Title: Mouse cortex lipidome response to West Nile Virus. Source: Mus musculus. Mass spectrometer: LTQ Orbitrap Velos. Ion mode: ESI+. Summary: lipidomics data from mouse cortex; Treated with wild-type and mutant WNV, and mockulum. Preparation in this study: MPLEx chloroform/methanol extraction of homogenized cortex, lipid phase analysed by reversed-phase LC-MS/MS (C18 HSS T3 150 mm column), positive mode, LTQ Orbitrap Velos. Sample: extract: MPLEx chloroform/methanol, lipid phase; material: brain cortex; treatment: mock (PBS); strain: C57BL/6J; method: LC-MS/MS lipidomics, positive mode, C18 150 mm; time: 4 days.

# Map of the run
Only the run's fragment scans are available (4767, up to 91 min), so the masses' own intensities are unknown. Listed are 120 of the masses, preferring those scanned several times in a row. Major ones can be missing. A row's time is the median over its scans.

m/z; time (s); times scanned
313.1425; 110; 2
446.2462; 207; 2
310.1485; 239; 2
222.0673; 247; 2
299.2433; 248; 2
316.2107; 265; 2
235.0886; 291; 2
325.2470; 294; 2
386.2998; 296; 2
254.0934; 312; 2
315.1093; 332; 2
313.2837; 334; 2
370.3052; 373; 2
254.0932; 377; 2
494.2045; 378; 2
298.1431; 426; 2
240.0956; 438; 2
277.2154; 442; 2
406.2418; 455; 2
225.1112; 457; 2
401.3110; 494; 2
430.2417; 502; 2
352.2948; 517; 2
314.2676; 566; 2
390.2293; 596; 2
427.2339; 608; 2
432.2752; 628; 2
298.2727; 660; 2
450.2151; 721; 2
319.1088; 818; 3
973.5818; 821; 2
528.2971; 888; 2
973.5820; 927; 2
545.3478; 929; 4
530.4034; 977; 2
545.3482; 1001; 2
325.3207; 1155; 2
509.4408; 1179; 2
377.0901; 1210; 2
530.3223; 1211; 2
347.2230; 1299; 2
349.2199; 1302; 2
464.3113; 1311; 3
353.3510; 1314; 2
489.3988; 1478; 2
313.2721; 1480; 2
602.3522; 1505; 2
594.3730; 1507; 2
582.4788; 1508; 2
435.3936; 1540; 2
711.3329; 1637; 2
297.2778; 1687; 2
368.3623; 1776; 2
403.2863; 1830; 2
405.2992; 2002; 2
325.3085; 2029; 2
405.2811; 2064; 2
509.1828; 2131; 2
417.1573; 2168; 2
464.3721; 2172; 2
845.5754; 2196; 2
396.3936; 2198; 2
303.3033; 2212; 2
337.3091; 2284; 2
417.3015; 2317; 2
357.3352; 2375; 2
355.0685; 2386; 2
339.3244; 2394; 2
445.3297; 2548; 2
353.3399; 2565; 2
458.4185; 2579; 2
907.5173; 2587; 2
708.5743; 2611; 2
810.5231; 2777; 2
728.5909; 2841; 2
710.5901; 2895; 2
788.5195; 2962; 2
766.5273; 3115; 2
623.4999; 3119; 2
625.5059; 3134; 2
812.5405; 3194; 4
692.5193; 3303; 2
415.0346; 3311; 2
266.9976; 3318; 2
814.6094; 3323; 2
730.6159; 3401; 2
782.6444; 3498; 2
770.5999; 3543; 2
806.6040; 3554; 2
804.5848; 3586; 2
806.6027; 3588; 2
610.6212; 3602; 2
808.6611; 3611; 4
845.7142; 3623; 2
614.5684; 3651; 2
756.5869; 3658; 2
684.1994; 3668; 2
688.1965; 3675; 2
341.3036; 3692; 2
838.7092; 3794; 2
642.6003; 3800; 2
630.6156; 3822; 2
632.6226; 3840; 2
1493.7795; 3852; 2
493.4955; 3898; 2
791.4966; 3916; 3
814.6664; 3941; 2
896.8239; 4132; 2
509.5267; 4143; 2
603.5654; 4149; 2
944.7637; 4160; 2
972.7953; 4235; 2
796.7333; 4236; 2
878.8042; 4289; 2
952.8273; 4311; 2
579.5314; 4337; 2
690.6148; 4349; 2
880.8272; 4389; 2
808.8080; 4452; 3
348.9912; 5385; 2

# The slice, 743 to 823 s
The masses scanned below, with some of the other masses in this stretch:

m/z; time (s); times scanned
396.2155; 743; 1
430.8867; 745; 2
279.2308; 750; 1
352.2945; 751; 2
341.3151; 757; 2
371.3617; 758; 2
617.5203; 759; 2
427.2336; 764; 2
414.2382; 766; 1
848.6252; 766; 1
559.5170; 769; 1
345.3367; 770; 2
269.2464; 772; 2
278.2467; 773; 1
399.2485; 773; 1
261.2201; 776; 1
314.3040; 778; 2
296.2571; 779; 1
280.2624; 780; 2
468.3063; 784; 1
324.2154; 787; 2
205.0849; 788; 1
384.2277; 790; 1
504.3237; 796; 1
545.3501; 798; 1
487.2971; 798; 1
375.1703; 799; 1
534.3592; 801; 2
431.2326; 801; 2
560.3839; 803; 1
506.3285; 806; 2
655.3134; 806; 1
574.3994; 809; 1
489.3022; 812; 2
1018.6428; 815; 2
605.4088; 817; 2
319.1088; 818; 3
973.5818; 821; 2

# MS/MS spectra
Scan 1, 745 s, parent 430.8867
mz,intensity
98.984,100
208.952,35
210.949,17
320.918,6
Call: Likely inorganic or metal-containing ion.

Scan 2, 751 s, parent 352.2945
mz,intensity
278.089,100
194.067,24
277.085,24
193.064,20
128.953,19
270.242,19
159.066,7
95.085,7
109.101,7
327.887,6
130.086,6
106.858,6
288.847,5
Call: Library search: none. No confident formula. Low-mass fragments fit 130.086 C6H12NO2+, 109.101 C8H13+, 95.085 C7H11+.

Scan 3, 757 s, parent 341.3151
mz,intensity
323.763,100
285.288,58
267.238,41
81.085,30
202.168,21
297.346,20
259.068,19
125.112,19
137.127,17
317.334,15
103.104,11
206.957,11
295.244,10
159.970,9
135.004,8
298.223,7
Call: Best ion formula, uncertain: C20H41N2O2+. A better scan would help confirm this.

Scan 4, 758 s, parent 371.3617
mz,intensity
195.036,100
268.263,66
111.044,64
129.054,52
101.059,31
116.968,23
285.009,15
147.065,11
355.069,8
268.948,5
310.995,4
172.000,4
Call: Best ion formula, uncertain: C22H47N2O2+.

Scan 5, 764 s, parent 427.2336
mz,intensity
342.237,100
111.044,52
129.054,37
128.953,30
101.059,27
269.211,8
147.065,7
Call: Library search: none. No confident formula. Low-mass fragments fit 129.054 C6H9O3+, 111.044 C6H7O2+, 101.059 C5H9O2+.

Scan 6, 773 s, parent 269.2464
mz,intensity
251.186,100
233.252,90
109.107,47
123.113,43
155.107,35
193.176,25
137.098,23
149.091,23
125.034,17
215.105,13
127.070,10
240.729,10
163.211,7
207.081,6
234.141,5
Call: The ion is C17H33O2+. A better scan would help confirm this. Much of the strong signal is not assigned to this ion.

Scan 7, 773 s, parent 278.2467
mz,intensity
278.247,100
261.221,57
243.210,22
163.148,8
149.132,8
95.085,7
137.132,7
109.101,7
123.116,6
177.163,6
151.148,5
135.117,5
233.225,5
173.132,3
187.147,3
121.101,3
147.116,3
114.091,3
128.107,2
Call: The ion is C18H32NO+.
Peak assignments: 278.247 C18H32NO+ (precursor); 261.221 C18H29O+ (loss of NH3); 243.210 C18H27+ (loss of H2O + NH3); 233.225 C17H29+ (loss of CH3NO); 177.163 C13H21+; 163.148 C12H19+; 151.148 C11H19+; 149.132 C11H17+; 147.116 C11H15+; 137.132 C10H17+; 135.117 C10H15+; 128.107 C7H14NO+; 123.116 C9H15+; 121.101 C9H13+; 114.091 C6H12NO+; 109.101 C8H13+; 95.085 C7H11+

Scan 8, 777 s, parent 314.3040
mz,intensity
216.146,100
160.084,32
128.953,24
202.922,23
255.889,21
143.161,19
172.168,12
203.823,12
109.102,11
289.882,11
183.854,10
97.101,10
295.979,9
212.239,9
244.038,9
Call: Best ion formula, uncertain: C19H40NO2+.

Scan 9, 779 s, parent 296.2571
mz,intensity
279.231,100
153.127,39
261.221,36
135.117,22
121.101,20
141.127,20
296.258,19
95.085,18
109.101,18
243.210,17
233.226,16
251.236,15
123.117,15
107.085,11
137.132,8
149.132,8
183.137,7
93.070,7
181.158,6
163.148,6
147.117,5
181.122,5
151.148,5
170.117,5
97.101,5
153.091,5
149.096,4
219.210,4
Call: Best ion formula, uncertain: C18H34NO2+.
Peak assignments: 296.258 C18H34NO2+ (precursor); 279.231 C18H31O2+ (loss of NH3); 261.221 C18H29O+ (loss of H2O + NH3); 251.236 C17H31O+ (loss of CH3NO); 243.210 C18H27+ (loss of 2 H2O + NH3); 233.226 C17H29+ (loss of CH5NO2); 219.210 C16H27+ (loss of C2H7NO2); 183.137 C11H19O2+; 181.158 C12H21O+; 181.122 C11H17O2+; 170.117 C9H16NO2+; 163.148 C12H19+; 153.127 C10H17O+; 153.091 C9H13O2+; 151.148 C11H19+; 149.132 C11H17+; 149.096 C10H13O+; 147.117 C11H15+; 141.127 C9H17O+; 137.132 C10H17+; 135.117 C10H15+; 123.117 C9H15+; 121.101 C9H13+; 109.101 C8H13+; 107.085 C8H11+; 97.101 C7H13+; 95.085 C7H11+; 93.070 C7H9+

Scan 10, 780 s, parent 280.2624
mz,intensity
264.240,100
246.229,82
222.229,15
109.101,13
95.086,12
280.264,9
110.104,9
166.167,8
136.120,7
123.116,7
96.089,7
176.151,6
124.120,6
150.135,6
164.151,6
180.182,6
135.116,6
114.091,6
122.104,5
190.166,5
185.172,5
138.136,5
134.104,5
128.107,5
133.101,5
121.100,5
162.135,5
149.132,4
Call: Best ion formula, uncertain: C18H34NO+. A better scan would help confirm this. Much of the strong signal is not assigned to this ion.

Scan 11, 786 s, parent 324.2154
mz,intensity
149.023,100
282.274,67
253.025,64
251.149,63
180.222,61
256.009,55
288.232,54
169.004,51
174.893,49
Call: Best ion formula, uncertain: C18H30NO4+. A better scan would help confirm this.

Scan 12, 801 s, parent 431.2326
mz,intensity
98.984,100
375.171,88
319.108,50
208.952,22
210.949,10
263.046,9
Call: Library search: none. Ranked ion formulas (unconfirmed): C25H36O4P+ 0.29. Losses from the precursor: C4H8 to 375.171.

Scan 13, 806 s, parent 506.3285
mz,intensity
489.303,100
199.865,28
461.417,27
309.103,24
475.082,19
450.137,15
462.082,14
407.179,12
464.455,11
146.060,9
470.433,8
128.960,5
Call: Best ion formula, uncertain: C29H47NO4P+. What was isolated is the M+2 isotope of that ion.

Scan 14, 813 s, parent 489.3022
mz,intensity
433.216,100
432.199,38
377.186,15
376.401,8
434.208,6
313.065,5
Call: Best ion formula, uncertain: C29H44O4P+. What was isolated is the M+2 isotope of that ion.

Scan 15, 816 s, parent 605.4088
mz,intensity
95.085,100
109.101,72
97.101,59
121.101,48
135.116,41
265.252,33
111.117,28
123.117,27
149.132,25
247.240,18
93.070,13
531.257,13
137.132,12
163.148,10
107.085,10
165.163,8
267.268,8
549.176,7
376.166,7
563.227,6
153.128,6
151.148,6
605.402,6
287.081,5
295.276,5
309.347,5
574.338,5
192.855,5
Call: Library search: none. No confident formula. Low-mass fragments fit 165.163 C12H21+, 163.148 C12H19+, 153.128 C10H17O+, 151.148 C11H19+, 149.132 C11H17+, 137.132 C10H17+, 135.116 C10H15+, 123.117 C9H15+, 121.101 C9H13+, 111.117 C8H15+, 109.101 C8H13+, 107.085 C8H11+, 97.101 C7H13+, 95.085 C7H11+, 93.070 C7H9+.

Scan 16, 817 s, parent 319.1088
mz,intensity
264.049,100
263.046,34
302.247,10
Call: Best ion formula, uncertain: C16H16FN2O4+. A better scan would help confirm this.

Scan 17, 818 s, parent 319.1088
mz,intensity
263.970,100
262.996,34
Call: Best ion formula, uncertain: C16H16FN2O4+. A better scan would help confirm this. Much of the strong signal is not assigned to this ion.

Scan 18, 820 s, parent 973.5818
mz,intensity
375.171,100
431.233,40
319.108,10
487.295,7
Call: Best ion formula, uncertain: C58H87O8P2+.
Peak assignments: 375.171 C21H28O4P+; 319.108 C17H20O4P+

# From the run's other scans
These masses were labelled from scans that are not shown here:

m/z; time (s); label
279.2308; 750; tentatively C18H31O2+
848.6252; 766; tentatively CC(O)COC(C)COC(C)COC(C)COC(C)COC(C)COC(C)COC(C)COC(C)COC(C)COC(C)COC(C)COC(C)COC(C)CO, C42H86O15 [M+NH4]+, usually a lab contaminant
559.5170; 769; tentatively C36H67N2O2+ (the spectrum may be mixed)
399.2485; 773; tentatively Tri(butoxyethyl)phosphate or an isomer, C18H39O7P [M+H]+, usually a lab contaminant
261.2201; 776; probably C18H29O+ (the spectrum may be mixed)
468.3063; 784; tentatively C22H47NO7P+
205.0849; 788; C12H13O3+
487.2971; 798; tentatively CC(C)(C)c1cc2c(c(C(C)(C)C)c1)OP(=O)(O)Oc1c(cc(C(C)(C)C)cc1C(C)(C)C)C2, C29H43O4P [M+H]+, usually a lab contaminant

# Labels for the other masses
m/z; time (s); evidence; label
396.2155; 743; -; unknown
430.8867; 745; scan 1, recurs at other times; probably an inorganic or metal-containing ion (perhaps background, or a peak's tail)
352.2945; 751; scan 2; unknown
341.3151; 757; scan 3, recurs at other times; tentatively C20H41N2O2+ (perhaps background, or a peak's tail)
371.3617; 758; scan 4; tentatively C22H47N2O2+
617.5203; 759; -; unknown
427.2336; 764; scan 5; unknown
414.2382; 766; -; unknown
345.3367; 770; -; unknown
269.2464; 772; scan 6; probably C17H33O2+ (the spectrum may be mixed)
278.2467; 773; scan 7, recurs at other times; C18H32NO+ (perhaps background, or a peak's tail)
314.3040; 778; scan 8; tentatively C19H40NO2+
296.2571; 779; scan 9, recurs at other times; tentatively C18H34NO2+ (perhaps background, or a peak's tail)
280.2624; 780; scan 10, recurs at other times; tentatively C18H34NO+ (the spectrum may be mixed) (perhaps background, or a peak's tail)
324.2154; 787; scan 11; tentatively C18H30NO4+
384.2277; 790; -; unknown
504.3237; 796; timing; probably [M+NH4]+ of the molecule that gives 487.2971 (C29H43O4P), usually a lab contaminant
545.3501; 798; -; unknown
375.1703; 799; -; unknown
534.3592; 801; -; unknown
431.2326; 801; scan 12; unknown
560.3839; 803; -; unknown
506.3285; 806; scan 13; perhaps an isotope peak of C29H47NO4P+
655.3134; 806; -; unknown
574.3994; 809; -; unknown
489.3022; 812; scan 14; perhaps an isotope peak of C29H44O4P+
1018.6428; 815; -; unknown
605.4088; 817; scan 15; unknown
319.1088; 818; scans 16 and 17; tentatively C16H16FN2O4+
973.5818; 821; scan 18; tentatively C58H87O8P2+

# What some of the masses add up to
- At 798 s, 2 masses probably come from one molecule, tentatively CC(C)(C)c1cc2c(c(C(C)(C)C)c1)OP(=O)(O)Oc1c(cc(C(C)(C)C)cc1C(C)(C)C)C2 (C29H43O4P), usually a lab contaminant: 487.2971 [M+H]+ and 504.3237 [M+NH4]+.